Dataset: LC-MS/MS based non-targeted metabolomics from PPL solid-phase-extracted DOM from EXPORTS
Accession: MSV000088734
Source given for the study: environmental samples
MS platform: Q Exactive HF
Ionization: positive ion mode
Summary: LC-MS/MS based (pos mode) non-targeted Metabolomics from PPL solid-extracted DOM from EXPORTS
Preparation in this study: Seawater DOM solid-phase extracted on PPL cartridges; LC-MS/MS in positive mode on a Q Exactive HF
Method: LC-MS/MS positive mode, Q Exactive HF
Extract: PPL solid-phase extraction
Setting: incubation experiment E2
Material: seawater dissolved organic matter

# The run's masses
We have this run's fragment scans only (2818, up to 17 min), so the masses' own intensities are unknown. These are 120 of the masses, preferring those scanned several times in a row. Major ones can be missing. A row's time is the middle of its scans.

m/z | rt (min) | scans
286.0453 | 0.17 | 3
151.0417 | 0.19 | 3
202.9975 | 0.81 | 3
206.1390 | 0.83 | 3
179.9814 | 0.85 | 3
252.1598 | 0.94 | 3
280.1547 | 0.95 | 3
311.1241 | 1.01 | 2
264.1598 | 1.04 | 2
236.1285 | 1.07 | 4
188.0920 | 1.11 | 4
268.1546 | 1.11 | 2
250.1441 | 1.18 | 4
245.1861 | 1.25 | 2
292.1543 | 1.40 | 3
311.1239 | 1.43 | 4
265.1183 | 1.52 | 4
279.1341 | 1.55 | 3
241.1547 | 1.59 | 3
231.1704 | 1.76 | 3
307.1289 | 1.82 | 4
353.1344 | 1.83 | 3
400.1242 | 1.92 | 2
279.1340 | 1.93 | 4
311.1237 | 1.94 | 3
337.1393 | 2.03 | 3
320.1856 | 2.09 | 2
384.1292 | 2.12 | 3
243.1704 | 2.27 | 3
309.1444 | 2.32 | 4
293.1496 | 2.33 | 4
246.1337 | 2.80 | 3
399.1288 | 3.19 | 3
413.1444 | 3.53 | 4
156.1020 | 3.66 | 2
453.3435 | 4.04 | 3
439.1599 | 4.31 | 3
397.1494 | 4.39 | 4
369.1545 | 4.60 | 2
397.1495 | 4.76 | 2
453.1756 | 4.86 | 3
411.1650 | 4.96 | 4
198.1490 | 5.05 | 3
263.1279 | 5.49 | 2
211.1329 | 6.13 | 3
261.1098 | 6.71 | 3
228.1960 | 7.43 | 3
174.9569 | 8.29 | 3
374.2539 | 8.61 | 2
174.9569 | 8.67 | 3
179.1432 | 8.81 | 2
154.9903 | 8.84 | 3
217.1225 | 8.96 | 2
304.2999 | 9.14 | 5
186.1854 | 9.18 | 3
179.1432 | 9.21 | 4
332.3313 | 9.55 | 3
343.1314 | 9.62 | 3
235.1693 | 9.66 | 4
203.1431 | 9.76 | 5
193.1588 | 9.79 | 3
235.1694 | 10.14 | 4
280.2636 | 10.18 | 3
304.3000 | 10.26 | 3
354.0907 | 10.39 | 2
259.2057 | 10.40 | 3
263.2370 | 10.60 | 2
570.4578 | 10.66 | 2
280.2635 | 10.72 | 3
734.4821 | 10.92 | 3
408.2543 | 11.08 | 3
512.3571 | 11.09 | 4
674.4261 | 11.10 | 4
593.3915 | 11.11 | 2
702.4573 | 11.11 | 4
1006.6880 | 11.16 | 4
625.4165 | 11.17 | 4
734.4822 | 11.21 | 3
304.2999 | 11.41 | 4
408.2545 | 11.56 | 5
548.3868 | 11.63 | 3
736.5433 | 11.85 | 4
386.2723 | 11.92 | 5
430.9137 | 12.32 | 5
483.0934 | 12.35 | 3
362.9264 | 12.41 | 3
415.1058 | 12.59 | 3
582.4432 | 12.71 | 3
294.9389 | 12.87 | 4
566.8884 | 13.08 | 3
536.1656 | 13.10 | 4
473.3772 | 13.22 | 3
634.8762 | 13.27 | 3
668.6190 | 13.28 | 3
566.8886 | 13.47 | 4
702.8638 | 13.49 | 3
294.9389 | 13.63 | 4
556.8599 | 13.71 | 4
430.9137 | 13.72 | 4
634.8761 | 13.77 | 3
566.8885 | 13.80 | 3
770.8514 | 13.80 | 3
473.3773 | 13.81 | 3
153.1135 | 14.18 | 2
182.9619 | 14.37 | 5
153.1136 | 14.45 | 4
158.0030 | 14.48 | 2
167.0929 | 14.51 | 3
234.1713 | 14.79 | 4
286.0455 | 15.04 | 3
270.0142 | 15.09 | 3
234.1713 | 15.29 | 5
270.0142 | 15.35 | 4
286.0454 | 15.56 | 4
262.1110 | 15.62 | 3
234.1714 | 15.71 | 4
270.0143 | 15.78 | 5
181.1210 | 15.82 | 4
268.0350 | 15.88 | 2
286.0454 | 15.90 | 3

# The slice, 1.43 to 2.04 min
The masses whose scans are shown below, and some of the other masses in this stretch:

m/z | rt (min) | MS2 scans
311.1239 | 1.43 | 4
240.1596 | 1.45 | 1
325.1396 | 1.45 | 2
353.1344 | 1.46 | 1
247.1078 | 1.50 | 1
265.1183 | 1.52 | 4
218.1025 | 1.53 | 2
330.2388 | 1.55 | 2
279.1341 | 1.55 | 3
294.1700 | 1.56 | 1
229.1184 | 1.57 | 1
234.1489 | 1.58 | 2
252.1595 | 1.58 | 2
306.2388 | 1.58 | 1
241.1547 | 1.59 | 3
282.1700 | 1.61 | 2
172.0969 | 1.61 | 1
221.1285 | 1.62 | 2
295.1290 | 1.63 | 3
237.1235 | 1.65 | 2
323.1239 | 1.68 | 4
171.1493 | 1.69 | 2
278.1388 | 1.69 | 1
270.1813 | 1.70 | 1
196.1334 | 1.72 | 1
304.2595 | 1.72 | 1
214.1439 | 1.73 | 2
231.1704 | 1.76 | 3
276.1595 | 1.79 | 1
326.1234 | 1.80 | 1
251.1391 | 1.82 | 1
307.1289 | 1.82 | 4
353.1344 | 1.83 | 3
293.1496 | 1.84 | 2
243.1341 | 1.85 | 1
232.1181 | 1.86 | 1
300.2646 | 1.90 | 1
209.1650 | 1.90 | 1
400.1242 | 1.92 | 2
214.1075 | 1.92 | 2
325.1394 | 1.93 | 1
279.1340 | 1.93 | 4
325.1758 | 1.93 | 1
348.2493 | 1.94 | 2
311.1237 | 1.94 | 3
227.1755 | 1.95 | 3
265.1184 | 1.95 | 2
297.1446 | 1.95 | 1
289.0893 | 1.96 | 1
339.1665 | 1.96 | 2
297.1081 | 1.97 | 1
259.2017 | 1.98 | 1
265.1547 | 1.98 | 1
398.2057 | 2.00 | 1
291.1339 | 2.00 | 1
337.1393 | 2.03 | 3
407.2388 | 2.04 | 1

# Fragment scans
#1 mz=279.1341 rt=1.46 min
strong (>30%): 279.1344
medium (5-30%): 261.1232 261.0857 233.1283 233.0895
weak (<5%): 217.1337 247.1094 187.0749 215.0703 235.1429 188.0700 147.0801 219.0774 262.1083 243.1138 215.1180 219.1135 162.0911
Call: Ion formula probably C14H19N2O4+. Estimated probability 0.76.
Peak assignments:
  m/z 279.1344 precursor
  m/z 262.1083 C14H16NO4+
  m/z 247.1094 C13H15N2O3+
  m/z 243.1138 C14H15N2O2+
  m/z 233.1283 C13H17N2O2+
  m/z 219.1135 C12H15N2O2+
  m/z 219.0774 C11H11N2O3+
  m/z 217.1337 C13H17N2O+
  m/z 215.1180 C13H15N2O+
  m/z 215.0703 C13H11O3+
  m/z 162.0911 C10H12NO+
  m/z 147.0801 C10H11O+

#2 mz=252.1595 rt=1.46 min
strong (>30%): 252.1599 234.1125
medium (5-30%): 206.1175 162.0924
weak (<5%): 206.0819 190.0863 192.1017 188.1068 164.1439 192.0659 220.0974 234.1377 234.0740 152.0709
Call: Ion formula probably C14H22NO3+.

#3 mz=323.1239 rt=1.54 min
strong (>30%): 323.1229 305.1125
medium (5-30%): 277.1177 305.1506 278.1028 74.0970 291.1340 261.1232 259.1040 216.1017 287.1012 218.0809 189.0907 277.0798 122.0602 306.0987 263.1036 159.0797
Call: The ion is C15H19N2O6+. Estimated probability 0.99.
Peak assignments:
  m/z 323.1229 precursor
  m/z 306.0987 C15H16NO6+
  m/z 278.1028 C14H16NO5+
  m/z 263.1036 C13H15N2O4+
  m/z 261.1232 C14H17N2O3+
  m/z 218.0809 C12H12NO3+
  m/z 216.1017 C13H14NO2+
  m/z 189.0907 C12H13O2+
  m/z 122.0602 C7H8NO+
  m/z 74.0970 C4H12N+

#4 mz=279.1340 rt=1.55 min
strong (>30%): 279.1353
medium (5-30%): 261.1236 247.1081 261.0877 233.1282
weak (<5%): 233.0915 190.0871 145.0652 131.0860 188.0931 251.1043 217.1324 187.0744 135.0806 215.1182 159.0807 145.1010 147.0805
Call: Ion formula probably C14H19N2O4+. Estimated probability 0.76.
Peak assignments:
  m/z 279.1353 precursor
  m/z 261.1236 C14H17N2O3+
  m/z 251.1043 C12H15N2O4+
  m/z 247.1081 C13H15N2O3+
  m/z 215.1182 C13H15N2O+
  m/z 190.0871 C11H12NO2+
  m/z 188.0931 C8H14NO4+
  m/z 159.0807 C11H11O+
  m/z 147.0805 C10H11O+
  m/z 145.1010 C11H13+
  m/z 145.0652 C10H9O+
  m/z 135.0806 C9H11O+
  m/z 131.0860 C10H11+

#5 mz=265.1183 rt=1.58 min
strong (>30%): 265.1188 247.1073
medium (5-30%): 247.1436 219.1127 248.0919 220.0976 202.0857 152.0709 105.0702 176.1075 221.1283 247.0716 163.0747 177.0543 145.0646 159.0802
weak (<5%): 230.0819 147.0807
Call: The ion is C13H17N2O4+. Estimated probability 0.94.
Peak assignments:
  m/z 265.1188 precursor
  m/z 248.0919 C13H14NO4+
  m/z 230.0819 C13H12NO3+
  m/z 221.1283 C12H17N2O2+
  m/z 220.0976 C12H14NO3+
  m/z 219.1127 C12H15N2O2+
  m/z 177.0543 C10H9O3+
  m/z 176.1075 C11H14NO+
  m/z 159.0802 C11H11O+
  m/z 152.0709 C8H10NO2+
  m/z 147.0807 C10H11O+
  m/z 145.0646 C10H9O+
  m/z 105.0702 C8H9+

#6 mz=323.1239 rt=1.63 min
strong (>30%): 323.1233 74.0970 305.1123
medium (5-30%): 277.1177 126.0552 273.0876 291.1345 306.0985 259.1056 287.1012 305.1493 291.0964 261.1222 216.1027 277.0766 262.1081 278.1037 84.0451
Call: Ion formula probably C15H19N2O6+. Estimated probability 0.55.
Peak assignments:
  m/z 323.1233 precursor
  m/z 306.0985 C15H16NO6+
  m/z 278.1037 C14H16NO5+
  m/z 273.0876 C14H13N2O4+
  m/z 262.1081 C14H16NO4+
  m/z 259.1056 C11H17NO6+•
  m/z 216.1027 C13H14NO2+
  m/z 126.0552 C6H8NO2+
  m/z 84.0451 C4H6NO+
  m/z 74.0970 C4H12N+

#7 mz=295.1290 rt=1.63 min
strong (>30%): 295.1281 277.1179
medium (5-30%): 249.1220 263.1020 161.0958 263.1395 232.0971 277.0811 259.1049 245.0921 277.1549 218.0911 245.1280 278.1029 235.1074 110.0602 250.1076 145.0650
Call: Ion C14H19N2O5+, likely [M+H]+ of C14H18N2O5; structure open. Estimated probability 0.75.
Peak assignments:
  m/z 295.1281 precursor
  m/z 278.1029 C14H16NO5+
  m/z 250.1076 C13H16NO4+
  m/z 245.0921 C13H13N2O3+
  m/z 232.0971 C13H14NO3+
  m/z 161.0958 C11H13O+
  m/z 145.0650 C10H9O+
  m/z 110.0602 C6H8NO+
Possible structures for C14H18N2O5 [M+H]+ (probability):
  Aspartame, COC(=O)C(Cc1ccccc1)NC(=O)C(N)CC(=O)O (0.06)
  NC(=O)CCC(NC(Cc1ccccc1)C(=O)O)C(=O)O (0.04)
  other (0.90)

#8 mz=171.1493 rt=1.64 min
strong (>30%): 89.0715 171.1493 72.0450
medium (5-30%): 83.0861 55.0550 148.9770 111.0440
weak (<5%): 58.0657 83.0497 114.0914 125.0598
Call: Ion C9H19N2O+, likely [M+H]+ of C9H18N2O; structure open. Estimated probability 0.88.
Peak assignments:
  m/z 171.1493 precursor
  m/z 114.0914 C6H12NO+
  m/z 89.0715 C3H9N2O+
  m/z 83.0861 C6H11+
  m/z 83.0497 C5H7O+
  m/z 72.0450 C3H6NO+
  m/z 58.0657 C3H8N+
  m/z 55.0550 C4H7+
Possible structures for C9H18N2O [M+H]+ (probability):
  3-Cyclohexyl-1,1-dimethylurea, CN(C)C(=O)NC1CCCCC1 (0.14)
  other (0.86)

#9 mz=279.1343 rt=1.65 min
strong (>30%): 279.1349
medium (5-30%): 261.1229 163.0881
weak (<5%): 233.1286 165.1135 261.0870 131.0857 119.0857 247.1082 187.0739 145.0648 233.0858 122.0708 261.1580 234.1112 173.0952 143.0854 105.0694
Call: The ion is C14H19N2O4+. This scan alone may not settle the call. Estimated probability 0.93.
Peak assignments:
  m/z 279.1349 precursor
  m/z 247.1082 C13H15N2O3+
  m/z 233.1286 C13H17N2O2+
  m/z 163.0881 C9H11N2O+
  m/z 145.0648 C10H9O+
  m/z 143.0854 C11H11+
  m/z 131.0857 C10H11+
  m/z 119.0857 C9H11+
  m/z 105.0694 C8H9+

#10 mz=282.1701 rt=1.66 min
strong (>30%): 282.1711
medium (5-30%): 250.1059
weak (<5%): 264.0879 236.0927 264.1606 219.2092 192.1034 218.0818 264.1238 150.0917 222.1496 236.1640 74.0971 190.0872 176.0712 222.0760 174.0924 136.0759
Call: Ion formula probably C15H24NO4+.

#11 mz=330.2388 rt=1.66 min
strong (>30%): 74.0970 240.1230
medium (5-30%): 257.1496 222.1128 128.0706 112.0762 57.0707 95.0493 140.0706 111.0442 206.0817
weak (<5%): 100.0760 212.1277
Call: The ion is C16H32N3O4+. This scan alone may not settle the call. Estimated probability 0.92.
Peak assignments:
  m/z 257.1496 C12H21N2O4+
  m/z 140.0706 C7H10NO2+
  m/z 128.0706 C6H10NO2+
  m/z 112.0762 C6H10NO+
  m/z 111.0442 C6H7O2+
  m/z 100.0760 C5H10NO+
  m/z 95.0493 C6H7O+
  m/z 74.0970 C4H12N+
  m/z 57.0707 C4H9+

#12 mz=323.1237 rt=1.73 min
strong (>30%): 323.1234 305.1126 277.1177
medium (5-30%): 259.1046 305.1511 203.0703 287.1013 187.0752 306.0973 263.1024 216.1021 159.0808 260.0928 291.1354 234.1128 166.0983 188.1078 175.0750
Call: The ion is C15H19N2O6+. This scan alone may not settle the call. Estimated probability 0.92.
Peak assignments:
  m/z 323.1234 precursor
  m/z 306.0973 C15H16NO6+
  m/z 260.0928 C14H14NO4+
  m/z 234.1128 C13H16NO3+
  m/z 216.1021 C13H14NO2+
  m/z 203.0703 C12H11O3+
  m/z 188.1078 C12H14NO+
  m/z 187.0752 C12H11O2+
  m/z 175.0750 C11H11O2+
  m/z 159.0808 C11H11O+

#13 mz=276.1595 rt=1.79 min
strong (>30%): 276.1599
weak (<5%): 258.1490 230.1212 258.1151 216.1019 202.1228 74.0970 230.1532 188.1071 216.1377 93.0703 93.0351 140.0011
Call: The ion is C16H22NO3+. Estimated probability 0.97.
Peak assignments:
  m/z 276.1599 precursor
  m/z 258.1490 C16H20NO2+
  m/z 216.1019 C13H14NO2+
  m/z 202.1228 C13H16NO+
  m/z 188.1071 C12H14NO+
  m/z 93.0703 C7H9+
  m/z 74.0970 C4H12N+

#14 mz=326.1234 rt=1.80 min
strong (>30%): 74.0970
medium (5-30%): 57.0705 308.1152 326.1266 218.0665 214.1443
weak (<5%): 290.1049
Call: Ion C15H20NO7+, likely [M+H]+ of C15H19NO7; structure open. Estimated probability 0.88.
Peak assignments:
  m/z 326.1266 precursor
  m/z 218.0665 C8H12NO6+
  m/z 74.0970 C4H12N+
  m/z 57.0705 C4H9+

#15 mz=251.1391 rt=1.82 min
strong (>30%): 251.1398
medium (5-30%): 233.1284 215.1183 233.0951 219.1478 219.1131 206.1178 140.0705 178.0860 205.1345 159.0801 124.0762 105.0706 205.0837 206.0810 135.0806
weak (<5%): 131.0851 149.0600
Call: The ion is C13H19N2O3+. Estimated probability 0.99.
Peak assignments:
  m/z 251.1398 precursor
  m/z 233.1284 C13H17N2O2+
  m/z 219.1131 C12H15N2O2+
  m/z 215.1183 C13H15N2O+
  m/z 206.1178 C12H16NO2+
  m/z 206.0810 C11H12NO3+
  m/z 205.1345 C12H17N2O+
  m/z 178.0860 C10H12NO2+
  m/z 159.0801 C11H11O+
  m/z 149.0600 C9H9O2+
  m/z 140.0705 C7H10NO2+
  m/z 135.0806 C9H11O+
  m/z 131.0851 C10H11+
  m/z 124.0762 C7H10NO+
  m/z 105.0706 C8H9+

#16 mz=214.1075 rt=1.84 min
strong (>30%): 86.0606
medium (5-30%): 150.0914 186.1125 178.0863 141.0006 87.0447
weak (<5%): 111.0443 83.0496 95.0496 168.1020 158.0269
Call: The ion is C10H16NO4+. Estimated probability 1.00.
Peak assignments:
  m/z 186.1125 C9H16NO3+
  m/z 178.0863 C10H12NO2+
  m/z 168.1020 C9H14NO2+
  m/z 150.0914 C9H12NO+
  m/z 111.0443 C6H7O2+
  m/z 95.0496 C6H7O+
  m/z 87.0447 C4H7O2+
  m/z 86.0606 C4H8NO+
  m/z 83.0496 C5H7O+

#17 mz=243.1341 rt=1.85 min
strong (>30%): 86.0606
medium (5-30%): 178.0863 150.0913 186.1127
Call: The ion is C11H19N2O4+. Estimated probability 0.99.
Peak assignments:
  m/z 186.1127 C9H16NO3+
  m/z 178.0863 C10H12NO2+
  m/z 150.0913 C9H12NO+
  m/z 86.0606 C4H8NO+

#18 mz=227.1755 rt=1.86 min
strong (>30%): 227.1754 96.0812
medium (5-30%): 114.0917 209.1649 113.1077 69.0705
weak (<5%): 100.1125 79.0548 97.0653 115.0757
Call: The ion is C12H23N2O2+. Estimated probability 0.99.
Peak assignments:
  m/z 227.1754 precursor
  m/z 209.1649 C12H21N2O+
  m/z 115.0757 C6H11O2+
  m/z 114.0917 C6H12NO+
  m/z 113.1077 C6H13N2+
  m/z 100.1125 C6H14N+
  m/z 97.0653 C6H9O+
  m/z 96.0812 C6H10N+
  m/z 79.0548 C6H7+
  m/z 69.0705 C5H9+

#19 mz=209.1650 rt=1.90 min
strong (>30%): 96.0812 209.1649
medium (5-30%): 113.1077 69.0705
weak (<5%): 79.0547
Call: The ion is C12H21N2O+. Estimated probability 0.99.
Peak assignments:
  m/z 209.1649 precursor
  m/z 113.1077 C6H13N2+
  m/z 96.0812 C6H10N+
  m/z 79.0547 C6H7+
  m/z 69.0705 C5H9+
Possible structures for C12H20N2O [M+H]+ (probability):
  1-(3,4,5,6-tetrahydro-2H-azepin-7-yl)azepan-2-one, O=C1CCCCCN1C1=NCCCCC1 (0.12)
  other (0.88)

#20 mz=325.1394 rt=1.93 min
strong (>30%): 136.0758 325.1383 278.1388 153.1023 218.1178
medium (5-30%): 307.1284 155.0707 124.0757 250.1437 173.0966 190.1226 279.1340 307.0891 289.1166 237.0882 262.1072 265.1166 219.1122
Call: The ion is C15H21N2O6+. Estimated probability 0.98.
Peak assignments:
  m/z 325.1383 precursor
  m/z 279.1340 C14H19N2O4+
  m/z 250.1437 C14H20NO3+
  m/z 237.0882 C11H13N2O4+
  m/z 218.1178 C13H16NO2+
  m/z 190.1226 C12H16NO+
  m/z 173.0966 C12H13O+
  m/z 155.0707 C8H11O3+
  m/z 153.1023 C8H13N2O+
  m/z 136.0758 C8H10NO+
  m/z 124.0757 C7H10NO+

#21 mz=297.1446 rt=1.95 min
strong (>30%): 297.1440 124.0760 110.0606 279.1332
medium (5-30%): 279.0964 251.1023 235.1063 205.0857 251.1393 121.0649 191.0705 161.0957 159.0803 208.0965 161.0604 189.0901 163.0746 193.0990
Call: The ion is C14H21N2O5+. Estimated probability 0.99.
Peak assignments:
  m/z 297.1440 precursor
  m/z 251.1393 C13H19N2O3+
  m/z 208.0965 C11H14NO3+
  m/z 205.0857 C12H13O3+
  m/z 191.0705 C11H11O3+
  m/z 161.0957 C11H13O+
  m/z 161.0604 C10H9O2+
  m/z 159.0803 C11H11O+
  m/z 124.0760 C7H10NO+
  m/z 121.0649 C8H9O+
  m/z 110.0606 C6H8NO+

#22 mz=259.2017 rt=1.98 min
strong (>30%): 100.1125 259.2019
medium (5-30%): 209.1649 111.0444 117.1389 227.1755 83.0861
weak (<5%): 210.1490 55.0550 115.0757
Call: Ion C13H27N2O3+, likely [M+H]+ of C13H26N2O3; structure open. Estimated probability 0.99.
Peak assignments:
  m/z 259.2019 precursor
  m/z 227.1755 C12H23N2O2+
  m/z 210.1490 C12H20NO2+
  m/z 209.1649 C12H21N2O+
  m/z 117.1389 C6H17N2+
  m/z 115.0757 C6H11O2+
  m/z 111.0444 C6H7O2+
  m/z 100.1125 C6H14N+
  m/z 83.0861 C6H11+
  m/z 55.0550 C4H7+
Possible structures for C13H26N2O3 [M+H]+ (probability):
  methyl 6-(6-aminohexylamino)-6-oxohexanoate, COC(=O)CCCCC(=O)NCCCCCCN (0.45)
  7-(6-aminohexylamino)-7-oxoheptanoic acid, NCCCCCCNC(=O)CCCCCC(=O)O (0.18)
  other (0.37)

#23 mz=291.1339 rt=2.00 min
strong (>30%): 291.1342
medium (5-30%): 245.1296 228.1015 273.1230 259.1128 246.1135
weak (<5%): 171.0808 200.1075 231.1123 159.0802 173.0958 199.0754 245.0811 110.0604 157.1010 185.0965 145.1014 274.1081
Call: The ion is C15H19N2O4+. Estimated probability 0.97.
Peak assignments:
  m/z 291.1342 precursor
  m/z 274.1081 C15H16NO4+
  m/z 246.1135 C14H16NO3+
  m/z 245.1296 C14H17N2O2+
  m/z 245.0811 C14H13O4+
  m/z 200.1075 C13H14NO+
  m/z 199.0754 C13H11O2+
  m/z 185.0965 C13H13O+
  m/z 173.0958 C12H13O+
  m/z 171.0808 C12H11O+
  m/z 159.0802 C11H11O+
  m/z 157.1010 C12H13+
  m/z 145.1014 C11H13+
  m/z 110.0604 C6H8NO+

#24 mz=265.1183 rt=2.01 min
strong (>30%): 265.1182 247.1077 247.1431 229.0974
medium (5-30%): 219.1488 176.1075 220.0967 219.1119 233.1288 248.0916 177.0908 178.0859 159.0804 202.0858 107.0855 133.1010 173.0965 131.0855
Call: The ion is C13H17N2O4+. Estimated probability 0.99.
Peak assignments:
  m/z 265.1182 precursor
  m/z 248.0916 C13H14NO4+
  m/z 247.1077 C13H15N2O3+
  m/z 229.0974 C13H13N2O2+
  m/z 220.0967 C12H14NO3+
  m/z 178.0859 C10H12NO2+
  m/z 177.0908 C11H13O2+
  m/z 176.1075 C11H14NO+
  m/z 173.0965 C12H13O+
  m/z 159.0804 C11H11O+
  m/z 133.1010 C10H13+
  m/z 131.0855 C10H11+
  m/z 107.0855 C8H11+

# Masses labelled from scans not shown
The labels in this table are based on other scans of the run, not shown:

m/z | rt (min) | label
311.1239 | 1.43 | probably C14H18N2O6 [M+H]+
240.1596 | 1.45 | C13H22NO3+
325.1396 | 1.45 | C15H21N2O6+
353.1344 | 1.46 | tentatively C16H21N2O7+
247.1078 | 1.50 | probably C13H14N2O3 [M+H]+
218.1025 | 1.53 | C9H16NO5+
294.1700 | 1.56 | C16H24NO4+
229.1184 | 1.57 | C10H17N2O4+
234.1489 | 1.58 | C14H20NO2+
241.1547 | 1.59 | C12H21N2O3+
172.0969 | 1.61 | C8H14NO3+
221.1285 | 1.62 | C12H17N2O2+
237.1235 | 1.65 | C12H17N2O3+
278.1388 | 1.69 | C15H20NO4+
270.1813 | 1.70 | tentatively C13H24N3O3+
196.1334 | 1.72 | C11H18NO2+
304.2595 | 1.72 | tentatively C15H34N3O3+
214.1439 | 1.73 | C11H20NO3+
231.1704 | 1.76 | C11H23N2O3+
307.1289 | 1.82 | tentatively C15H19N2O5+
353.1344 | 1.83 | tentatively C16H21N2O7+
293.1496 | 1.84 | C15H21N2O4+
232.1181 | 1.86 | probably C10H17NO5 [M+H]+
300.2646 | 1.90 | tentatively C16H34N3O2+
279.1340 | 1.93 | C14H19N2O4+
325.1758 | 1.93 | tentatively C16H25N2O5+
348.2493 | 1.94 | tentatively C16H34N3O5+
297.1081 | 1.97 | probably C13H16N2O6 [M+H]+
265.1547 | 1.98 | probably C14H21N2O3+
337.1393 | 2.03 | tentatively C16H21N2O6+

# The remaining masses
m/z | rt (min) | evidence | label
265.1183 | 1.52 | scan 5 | C13H17N2O4+
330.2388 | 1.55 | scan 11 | probably C16H32N3O4+
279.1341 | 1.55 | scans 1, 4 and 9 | tentatively C14H19N2O4+
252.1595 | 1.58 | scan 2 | tentatively C14H22NO3+
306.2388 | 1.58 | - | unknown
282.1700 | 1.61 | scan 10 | tentatively C15H24NO4+
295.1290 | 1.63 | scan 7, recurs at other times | probably C14H18N2O5 [M+H]+ (perhaps background, or a peak's tail)
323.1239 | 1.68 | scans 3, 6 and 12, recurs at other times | C15H19N2O6+ (perhaps background, or a peak's tail)
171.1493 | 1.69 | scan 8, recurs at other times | probably C9H18N2O [M+H]+ (perhaps background, or a peak's tail)
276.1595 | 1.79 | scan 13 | C16H22NO3+
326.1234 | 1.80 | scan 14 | probably C15H19NO7 [M+H]+
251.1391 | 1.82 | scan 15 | C13H19N2O3+
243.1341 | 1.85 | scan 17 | C11H19N2O4+
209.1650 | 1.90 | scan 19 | C12H21N2O+
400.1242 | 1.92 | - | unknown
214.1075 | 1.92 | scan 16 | C10H16NO4+
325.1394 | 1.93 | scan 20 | C15H21N2O6+
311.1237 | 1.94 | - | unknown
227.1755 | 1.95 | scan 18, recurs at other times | C12H23N2O2+ (perhaps background, or a peak's tail)
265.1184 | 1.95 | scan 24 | C13H17N2O4+
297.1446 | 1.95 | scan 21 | C14H21N2O5+
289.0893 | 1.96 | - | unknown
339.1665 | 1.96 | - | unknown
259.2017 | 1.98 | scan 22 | probably C13H26N2O3 [M+H]+
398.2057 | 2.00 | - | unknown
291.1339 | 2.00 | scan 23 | C15H19N2O4+
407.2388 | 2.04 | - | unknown